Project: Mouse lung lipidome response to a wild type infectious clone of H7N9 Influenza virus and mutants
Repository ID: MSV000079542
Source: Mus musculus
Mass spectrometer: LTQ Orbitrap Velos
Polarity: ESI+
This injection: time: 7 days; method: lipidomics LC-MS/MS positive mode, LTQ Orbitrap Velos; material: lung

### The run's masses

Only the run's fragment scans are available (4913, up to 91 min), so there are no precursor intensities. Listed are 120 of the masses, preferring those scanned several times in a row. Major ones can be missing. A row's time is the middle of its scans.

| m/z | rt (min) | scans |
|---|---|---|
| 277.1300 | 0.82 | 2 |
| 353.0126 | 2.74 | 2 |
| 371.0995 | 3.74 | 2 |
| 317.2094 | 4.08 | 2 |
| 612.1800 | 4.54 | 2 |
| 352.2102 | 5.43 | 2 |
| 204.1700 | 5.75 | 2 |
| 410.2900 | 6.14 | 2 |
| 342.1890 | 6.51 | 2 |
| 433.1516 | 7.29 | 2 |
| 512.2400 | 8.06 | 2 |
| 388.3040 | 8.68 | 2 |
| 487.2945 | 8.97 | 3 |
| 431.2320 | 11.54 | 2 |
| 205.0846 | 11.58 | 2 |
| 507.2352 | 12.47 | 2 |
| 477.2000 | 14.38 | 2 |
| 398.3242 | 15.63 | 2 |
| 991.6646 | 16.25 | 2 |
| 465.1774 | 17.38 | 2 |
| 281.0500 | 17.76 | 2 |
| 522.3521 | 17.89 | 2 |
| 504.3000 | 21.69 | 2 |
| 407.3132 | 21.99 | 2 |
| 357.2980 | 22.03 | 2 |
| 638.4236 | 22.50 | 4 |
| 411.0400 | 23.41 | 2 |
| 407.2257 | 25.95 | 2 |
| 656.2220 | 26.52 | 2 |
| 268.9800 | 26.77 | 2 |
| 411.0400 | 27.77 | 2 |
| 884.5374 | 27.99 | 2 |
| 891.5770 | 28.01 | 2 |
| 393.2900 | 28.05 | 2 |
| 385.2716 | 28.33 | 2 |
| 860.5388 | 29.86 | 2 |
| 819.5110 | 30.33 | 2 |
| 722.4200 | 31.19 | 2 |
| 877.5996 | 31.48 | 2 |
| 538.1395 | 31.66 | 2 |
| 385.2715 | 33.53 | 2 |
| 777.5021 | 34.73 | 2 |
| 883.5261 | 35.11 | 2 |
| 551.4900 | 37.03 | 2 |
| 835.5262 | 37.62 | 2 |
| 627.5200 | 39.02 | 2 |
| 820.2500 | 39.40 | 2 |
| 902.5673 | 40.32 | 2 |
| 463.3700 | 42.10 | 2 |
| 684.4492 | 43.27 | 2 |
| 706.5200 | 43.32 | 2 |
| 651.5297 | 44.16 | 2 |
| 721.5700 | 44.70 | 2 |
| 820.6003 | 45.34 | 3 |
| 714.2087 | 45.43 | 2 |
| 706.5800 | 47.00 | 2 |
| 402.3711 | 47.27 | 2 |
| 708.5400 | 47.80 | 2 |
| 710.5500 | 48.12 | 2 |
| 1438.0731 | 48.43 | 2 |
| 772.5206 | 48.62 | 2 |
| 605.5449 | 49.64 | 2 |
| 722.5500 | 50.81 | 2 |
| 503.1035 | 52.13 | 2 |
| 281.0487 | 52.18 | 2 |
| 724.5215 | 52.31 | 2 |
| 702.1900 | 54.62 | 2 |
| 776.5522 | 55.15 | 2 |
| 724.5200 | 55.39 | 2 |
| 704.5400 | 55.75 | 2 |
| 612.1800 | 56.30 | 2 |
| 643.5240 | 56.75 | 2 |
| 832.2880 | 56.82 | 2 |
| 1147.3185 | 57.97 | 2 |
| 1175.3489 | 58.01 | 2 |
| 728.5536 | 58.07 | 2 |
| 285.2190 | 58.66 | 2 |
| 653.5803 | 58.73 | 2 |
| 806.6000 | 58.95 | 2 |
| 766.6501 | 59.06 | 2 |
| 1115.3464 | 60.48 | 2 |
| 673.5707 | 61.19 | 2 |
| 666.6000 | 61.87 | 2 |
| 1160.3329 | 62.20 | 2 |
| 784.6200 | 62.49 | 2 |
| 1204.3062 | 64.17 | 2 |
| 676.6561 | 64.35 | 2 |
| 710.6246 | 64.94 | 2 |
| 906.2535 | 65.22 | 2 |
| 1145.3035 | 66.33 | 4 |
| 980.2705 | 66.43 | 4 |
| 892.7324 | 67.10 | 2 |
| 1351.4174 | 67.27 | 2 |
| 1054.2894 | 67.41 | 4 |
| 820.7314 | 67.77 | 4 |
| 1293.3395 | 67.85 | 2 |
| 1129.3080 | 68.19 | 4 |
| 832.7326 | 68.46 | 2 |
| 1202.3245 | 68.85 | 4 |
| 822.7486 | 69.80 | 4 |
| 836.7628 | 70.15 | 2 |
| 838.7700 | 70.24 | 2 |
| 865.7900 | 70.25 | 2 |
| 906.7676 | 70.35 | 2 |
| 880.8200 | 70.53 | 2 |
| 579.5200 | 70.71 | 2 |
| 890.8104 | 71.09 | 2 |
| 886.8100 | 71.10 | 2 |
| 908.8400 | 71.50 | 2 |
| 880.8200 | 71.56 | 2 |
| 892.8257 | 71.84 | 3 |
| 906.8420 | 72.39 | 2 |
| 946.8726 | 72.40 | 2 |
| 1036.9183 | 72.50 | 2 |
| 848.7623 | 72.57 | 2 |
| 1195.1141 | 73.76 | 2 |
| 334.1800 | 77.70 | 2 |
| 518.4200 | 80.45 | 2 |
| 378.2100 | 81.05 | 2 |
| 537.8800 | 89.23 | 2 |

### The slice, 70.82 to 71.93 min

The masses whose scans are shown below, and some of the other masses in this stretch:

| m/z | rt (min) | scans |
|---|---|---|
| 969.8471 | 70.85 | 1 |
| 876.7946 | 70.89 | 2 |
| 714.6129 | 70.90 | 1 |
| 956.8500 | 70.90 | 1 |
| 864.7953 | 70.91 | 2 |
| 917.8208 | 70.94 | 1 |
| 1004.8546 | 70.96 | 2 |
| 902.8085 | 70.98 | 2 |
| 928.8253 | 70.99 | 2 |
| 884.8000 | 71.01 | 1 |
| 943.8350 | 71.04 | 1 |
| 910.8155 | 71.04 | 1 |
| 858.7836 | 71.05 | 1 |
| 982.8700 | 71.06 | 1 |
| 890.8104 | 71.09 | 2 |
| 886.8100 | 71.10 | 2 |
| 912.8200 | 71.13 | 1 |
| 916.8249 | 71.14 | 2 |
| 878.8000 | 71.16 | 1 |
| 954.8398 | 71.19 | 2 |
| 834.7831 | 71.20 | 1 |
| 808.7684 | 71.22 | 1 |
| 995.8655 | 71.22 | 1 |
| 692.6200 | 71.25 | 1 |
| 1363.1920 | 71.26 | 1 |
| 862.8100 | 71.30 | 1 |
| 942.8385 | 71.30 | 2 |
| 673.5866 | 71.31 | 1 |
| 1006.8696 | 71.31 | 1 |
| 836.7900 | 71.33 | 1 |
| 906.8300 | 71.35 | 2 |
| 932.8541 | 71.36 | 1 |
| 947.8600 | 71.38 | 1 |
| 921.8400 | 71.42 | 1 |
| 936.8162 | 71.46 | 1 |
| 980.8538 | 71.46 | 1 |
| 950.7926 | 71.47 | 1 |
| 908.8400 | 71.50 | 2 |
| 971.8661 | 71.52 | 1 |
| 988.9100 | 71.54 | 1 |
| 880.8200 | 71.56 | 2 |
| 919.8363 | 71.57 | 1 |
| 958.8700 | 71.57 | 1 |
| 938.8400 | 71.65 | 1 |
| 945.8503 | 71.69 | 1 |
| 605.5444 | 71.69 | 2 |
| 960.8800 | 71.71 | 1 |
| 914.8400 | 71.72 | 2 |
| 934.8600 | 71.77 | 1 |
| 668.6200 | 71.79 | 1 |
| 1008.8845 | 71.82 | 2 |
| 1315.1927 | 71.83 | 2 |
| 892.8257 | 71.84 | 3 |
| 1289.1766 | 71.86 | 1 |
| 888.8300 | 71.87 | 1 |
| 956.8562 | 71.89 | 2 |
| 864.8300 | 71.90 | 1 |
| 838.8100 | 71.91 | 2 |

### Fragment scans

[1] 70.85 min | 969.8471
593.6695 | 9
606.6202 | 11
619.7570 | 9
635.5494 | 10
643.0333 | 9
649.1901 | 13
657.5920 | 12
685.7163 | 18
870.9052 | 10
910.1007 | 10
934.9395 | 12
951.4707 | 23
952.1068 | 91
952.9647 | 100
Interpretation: Ion formula probably C61H113N2O6+. This ion alone may not settle the call.

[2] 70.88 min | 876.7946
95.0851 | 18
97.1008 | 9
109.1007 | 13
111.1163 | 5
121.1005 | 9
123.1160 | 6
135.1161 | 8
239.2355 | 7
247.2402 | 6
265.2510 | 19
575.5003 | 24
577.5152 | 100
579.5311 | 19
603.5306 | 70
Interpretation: triacylglycerol; TG 52:2; C55H102O6; [M+NH4]+.
Fragment ions: 603.5306 = C39H71O4+ | 579.5311 = C37H71O4+ | 577.5152 = C37H69O4+ | 575.5003 = C37H67O4+ | 265.2510 = C18H33O+ | 247.2402 = C18H31+ | 239.2355 = C16H31O+ | 135.1161 = C10H15+ | 123.1160 = C9H15+ | 121.1005 = C9H13+ | 111.1163 = C8H15+ | 109.1007 = C8H13+ | 97.1008 = C7H13+ | 95.0851 = C7H11+

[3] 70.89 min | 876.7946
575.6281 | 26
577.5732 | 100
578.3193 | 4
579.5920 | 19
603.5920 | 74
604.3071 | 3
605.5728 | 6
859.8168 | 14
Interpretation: Ion formula C55H106NO6+; adduct and structure open. Class: Glycerolipids. A better scan would help confirm this.

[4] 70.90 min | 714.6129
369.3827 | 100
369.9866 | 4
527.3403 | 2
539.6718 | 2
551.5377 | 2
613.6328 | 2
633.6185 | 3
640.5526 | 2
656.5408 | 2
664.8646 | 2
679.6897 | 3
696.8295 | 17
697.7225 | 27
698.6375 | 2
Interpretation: Ion formula probably C49H80NO2+. A better scan would help confirm this. Some main peaks are unassigned, so the spectrum may be mixed.

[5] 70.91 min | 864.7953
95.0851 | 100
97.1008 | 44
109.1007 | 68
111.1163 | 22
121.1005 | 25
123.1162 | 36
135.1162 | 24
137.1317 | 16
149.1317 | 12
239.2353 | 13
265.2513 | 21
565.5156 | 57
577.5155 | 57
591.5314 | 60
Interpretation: Level 3: TG 51:1 | C54H102O6 | [M+NH4]+.
Fragment ions: 591.5314 = C38H71O4+ | 577.5155 = C37H69O4+ | 565.5156 = C36H69O4+ | 265.2513 = C18H33O+ | 239.2353 = C16H31O+ | 149.1317 = C11H17+ | 137.1317 = C10H17+ | 135.1162 = C10H15+ | 123.1162 = C9H15+ | 121.1005 = C9H13+ | 111.1163 = C8H15+ | 109.1007 = C8H13+ | 97.1008 = C7H13+ | 95.0851 = C7H11+

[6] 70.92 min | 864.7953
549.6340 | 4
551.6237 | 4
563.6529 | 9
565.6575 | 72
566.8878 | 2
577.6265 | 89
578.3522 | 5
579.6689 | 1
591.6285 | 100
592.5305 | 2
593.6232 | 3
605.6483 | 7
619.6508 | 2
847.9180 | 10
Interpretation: Ion formula C54H106NO6+; adduct and structure open. Class: Glycerolipids. A better scan would help confirm this.
Fragment ions: 577.6265 = C40H81O+

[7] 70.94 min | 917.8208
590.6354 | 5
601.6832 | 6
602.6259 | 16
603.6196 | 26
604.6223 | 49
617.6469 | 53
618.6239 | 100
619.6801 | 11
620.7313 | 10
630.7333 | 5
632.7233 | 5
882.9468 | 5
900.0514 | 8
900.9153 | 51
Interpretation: Ion formula C57H109N2O6+; adduct and structure open. This ion alone may not settle the call.

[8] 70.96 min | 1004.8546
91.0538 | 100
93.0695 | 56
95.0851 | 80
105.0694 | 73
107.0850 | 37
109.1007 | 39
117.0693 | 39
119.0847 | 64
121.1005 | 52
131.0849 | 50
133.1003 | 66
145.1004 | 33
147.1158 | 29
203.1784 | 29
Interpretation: C65H114NO6+; most likely C65H110O6 as [M+NH4]+. No structure assigned. Class: Glycerolipids.
Fragment ions: 203.1784 = C15H23+ | 147.1158 = C11H15+ | 145.1004 = C11H13+ | 133.1003 = C10H13+ | 131.0849 = C10H11+ | 121.1005 = C9H13+ | 119.0847 = C9H11+ | 117.0693 = C9H9+ | 109.1007 = C8H13+ | 107.0850 = C8H11+ | 105.0694 = C8H9+ | 95.0851 = C7H11+ | 93.0695 = C7H9+ | 91.0538 = C7H7+

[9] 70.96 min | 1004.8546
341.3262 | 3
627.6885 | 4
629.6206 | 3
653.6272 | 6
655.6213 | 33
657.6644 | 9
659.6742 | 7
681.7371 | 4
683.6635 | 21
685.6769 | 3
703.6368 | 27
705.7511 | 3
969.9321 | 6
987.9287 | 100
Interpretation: Ion formula probably C65H114NO6+. Some main peaks are unassigned, so the spectrum may be mixed.

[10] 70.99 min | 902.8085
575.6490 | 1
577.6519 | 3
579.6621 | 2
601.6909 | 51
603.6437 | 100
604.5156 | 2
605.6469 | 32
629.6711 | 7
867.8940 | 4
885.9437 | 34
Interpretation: Ion formula probably C57H108NO6+. A better scan would help confirm this.

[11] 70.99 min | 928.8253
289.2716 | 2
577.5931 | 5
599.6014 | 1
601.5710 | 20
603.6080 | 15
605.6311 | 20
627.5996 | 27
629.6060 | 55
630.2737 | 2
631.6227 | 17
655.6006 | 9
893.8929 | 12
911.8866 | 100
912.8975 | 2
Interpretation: Ion formula probably C59H110NO6+.

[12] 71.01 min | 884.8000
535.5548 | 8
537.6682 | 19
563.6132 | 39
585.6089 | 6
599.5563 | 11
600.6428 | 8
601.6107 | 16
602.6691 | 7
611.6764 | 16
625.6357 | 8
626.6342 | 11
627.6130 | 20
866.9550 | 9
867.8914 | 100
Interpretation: Ion formula probably C57H106NO5+. A better scan would help confirm this.

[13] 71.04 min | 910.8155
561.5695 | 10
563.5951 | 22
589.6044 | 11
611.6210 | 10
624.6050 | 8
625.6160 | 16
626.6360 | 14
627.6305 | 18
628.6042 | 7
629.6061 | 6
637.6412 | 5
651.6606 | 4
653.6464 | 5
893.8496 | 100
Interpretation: Ion formula probably C59H108NO5+. A better scan would help confirm this.

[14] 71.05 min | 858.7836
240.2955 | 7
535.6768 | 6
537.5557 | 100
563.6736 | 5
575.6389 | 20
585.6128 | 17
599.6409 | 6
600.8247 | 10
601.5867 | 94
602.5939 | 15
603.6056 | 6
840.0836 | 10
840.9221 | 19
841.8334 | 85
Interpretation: Ion formula probably C55H104NO5+.
Fragment ions: 603.6056 = C41H79O2+ | 601.5867 = C41H77O2+ | 537.5557 = C36H73O2+

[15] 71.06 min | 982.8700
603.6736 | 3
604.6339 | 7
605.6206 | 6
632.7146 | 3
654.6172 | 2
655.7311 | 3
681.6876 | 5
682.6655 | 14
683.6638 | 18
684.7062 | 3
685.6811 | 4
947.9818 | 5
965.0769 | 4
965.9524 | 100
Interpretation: Ion formula probably C63H116NO6+. A better scan would help confirm this. Some main peaks are unassigned, so the spectrum may be mixed.

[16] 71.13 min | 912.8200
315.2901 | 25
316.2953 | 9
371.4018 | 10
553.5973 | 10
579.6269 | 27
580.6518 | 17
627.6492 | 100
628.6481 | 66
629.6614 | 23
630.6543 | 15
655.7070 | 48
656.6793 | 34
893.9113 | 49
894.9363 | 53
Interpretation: Ion formula probably C59H108NO5+. What was isolated is the M+2 isotope of that ion.

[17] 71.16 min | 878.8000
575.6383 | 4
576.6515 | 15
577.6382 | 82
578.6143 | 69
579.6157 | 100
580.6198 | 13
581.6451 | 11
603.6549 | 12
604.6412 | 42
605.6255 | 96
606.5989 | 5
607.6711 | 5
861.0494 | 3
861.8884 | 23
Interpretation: Ion formula C55H106NO6+; adduct and structure open. What was isolated is the M+2 isotope of that ion.

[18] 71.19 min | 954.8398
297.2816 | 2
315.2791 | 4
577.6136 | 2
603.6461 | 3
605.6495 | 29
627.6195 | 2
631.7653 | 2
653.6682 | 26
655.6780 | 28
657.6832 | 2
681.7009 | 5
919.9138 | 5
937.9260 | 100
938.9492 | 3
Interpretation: Ion formula probably C61H112NO6+. Some main peaks are unassigned, so the spectrum may be mixed.

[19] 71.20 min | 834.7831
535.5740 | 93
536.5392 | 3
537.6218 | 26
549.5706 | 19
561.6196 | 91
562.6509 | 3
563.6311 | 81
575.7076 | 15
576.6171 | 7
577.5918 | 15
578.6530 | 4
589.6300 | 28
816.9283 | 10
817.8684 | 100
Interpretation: Ion formula probably C53H104NO5+. A better scan would help confirm this.

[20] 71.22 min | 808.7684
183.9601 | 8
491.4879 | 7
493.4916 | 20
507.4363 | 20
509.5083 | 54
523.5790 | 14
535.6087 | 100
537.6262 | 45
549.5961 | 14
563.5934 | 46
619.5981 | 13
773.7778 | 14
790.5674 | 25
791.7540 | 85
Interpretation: Ion formula probably C51H102NO5+.

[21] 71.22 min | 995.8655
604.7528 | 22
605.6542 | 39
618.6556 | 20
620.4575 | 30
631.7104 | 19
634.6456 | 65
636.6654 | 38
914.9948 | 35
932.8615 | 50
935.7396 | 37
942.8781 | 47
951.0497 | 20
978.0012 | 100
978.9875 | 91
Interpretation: Ion formula probably C63H115N2O6+. This ion alone may not settle the call.

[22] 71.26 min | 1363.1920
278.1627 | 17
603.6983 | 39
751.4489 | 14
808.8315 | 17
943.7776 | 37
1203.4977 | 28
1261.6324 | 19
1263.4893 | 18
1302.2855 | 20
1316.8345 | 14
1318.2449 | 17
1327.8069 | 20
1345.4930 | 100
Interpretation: Ion formula probably C94H156NO4+. This ion alone may not settle the call.

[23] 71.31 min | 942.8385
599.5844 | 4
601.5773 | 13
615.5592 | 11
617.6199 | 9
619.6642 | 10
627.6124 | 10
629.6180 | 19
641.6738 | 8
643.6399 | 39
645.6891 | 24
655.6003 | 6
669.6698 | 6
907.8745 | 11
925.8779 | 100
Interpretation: Ion formula probably C60H112NO6+.

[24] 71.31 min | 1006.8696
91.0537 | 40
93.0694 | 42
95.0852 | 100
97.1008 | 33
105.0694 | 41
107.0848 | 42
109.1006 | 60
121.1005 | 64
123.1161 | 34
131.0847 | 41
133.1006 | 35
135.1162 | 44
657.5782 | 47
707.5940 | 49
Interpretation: Ion formula C65H116NO6+; adduct and structure open. Class: Glycerolipids.
Fragment ions: 707.5940 = C47H79O4+ | 657.5782 = C43H77O4+ | 135.1162 = C10H15+ | 133.1006 = C10H13+ | 131.0847 = C10H11+ | 123.1161 = C9H15+ | 121.1005 = C9H13+ | 109.1006 = C8H13+ | 107.0848 = C8H11+ | 105.0694 = C8H9+ | 97.1008 = C7H13+ | 95.0852 = C7H11+ | 93.0694 = C7H9+ | 91.0537 = C7H7+

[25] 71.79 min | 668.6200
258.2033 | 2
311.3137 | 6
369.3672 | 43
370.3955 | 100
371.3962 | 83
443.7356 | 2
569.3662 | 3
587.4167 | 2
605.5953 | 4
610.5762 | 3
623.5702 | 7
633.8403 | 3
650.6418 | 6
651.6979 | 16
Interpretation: Ion formula probably C45H80NO2+. What was isolated is the M+2 isotope of that ion.

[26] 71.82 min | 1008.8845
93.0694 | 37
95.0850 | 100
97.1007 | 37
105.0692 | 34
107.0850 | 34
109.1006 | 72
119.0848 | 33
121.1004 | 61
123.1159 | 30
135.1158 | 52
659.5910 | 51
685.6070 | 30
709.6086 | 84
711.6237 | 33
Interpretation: Level 3: TG 62:6 | C65H114O6 | [M+NH4]+. Sum composition; the individual chains are not resolved.
Fragment ions: 711.6237 = C47H83O4+ | 709.6086 = C47H81O4+ | 685.6070 = C45H81O4+ | 659.5910 = C43H79O4+ | 135.1158 = C10H15+ | 123.1159 = C9H15+ | 121.1004 = C9H13+ | 119.0848 = C9H11+ | 109.1006 = C8H13+ | 107.0850 = C8H11+ | 105.0692 = C8H9+ | 97.1007 = C7H13+ | 95.0850 = C7H11+ | 93.0694 = C7H9+

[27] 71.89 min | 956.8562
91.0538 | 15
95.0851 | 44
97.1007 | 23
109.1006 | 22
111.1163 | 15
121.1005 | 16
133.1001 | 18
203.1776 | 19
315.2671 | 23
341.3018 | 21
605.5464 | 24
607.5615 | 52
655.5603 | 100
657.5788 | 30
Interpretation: triacylglycerol; TG 58:4; C61H110O6; [M+NH4]+.
Fragment ions: 657.5788 = C43H77O4+ | 655.5603 = C43H75O4+ | 607.5615 = C39H75O4+ | 605.5464 = C39H73O4+ | 341.3018 = C21H41O3+ | 315.2671 = C22H35O+ | 203.1776 = C15H23+ | 133.1001 = C10H13+ | 121.1005 = C9H13+ | 111.1163 = C8H15+ | 109.1006 = C8H13+ | 97.1007 = C7H13+ | 95.0851 = C7H11+ | 91.0538 = C7H7+

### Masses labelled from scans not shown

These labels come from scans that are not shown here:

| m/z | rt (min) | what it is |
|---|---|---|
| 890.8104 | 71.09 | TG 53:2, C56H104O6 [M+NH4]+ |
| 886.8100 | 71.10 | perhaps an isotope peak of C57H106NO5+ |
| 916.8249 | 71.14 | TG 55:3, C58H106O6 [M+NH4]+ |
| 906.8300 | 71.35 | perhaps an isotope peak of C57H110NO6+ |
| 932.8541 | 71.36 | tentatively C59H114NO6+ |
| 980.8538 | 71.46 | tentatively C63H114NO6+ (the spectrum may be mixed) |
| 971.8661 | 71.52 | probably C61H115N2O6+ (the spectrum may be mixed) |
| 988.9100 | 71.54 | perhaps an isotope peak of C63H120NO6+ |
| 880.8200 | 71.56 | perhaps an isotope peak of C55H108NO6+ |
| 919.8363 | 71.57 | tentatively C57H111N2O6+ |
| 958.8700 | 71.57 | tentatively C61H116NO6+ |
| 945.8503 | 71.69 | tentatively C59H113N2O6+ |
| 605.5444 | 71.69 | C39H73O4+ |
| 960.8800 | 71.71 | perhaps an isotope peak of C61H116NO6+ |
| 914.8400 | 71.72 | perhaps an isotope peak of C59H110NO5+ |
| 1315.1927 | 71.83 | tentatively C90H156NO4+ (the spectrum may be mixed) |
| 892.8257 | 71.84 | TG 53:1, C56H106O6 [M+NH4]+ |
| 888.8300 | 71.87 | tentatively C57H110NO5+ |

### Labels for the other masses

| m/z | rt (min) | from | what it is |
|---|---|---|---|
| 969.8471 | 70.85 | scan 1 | tentatively C61H113N2O6+ |
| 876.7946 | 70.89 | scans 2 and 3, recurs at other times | TG 52:2, C55H102O6 [M+NH4]+ (perhaps background, or a peak's tail) |
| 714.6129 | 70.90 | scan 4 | tentatively C49H80NO2+ (the spectrum may be mixed) |
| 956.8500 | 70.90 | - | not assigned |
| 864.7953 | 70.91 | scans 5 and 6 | TG 51:1, C54H102O6 [M+NH4]+ |
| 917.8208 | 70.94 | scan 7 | probably C57H109N2O6+ |
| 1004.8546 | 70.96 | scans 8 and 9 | probably C65H110O6 [M+NH4]+ |
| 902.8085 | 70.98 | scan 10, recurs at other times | tentatively C57H108NO6+ (perhaps background, or a peak's tail) |
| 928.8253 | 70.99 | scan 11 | tentatively C59H110NO6+ |
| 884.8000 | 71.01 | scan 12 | tentatively C57H106NO5+ |
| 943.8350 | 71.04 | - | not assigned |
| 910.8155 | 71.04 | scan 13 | tentatively C59H108NO5+ |
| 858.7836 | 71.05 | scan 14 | tentatively C55H104NO5+ |
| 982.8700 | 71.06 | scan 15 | tentatively C63H116NO6+ (the spectrum may be mixed) |
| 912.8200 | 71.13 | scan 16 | perhaps an isotope peak of C59H108NO5+ |
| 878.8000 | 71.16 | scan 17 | perhaps an isotope peak of C55H106NO6+ |
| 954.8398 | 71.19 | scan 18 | tentatively C61H112NO6+ (the spectrum may be mixed) |
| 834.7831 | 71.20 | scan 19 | tentatively C53H104NO5+ |
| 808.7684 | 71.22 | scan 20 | tentatively C51H102NO5+ |
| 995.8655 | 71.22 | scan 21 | tentatively C63H115N2O6+ |
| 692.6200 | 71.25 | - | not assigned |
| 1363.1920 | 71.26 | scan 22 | tentatively C94H156NO4+ |
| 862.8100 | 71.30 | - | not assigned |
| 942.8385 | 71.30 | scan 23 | tentatively C60H112NO6+ |
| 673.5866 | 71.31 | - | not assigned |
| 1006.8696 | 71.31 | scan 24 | C65H116NO6+ |
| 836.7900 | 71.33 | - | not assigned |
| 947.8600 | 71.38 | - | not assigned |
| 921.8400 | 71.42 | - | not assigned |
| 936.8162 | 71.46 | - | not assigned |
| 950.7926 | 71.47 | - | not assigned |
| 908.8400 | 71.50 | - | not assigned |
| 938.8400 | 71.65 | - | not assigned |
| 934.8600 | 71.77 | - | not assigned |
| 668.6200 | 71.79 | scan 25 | perhaps an isotope peak of C45H80NO2+ |
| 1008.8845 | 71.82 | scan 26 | TG 62:6, C65H114O6 [M+NH4]+ |
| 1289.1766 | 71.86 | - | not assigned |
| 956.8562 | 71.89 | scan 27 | TG 58:4, C61H110O6 [M+NH4]+ |
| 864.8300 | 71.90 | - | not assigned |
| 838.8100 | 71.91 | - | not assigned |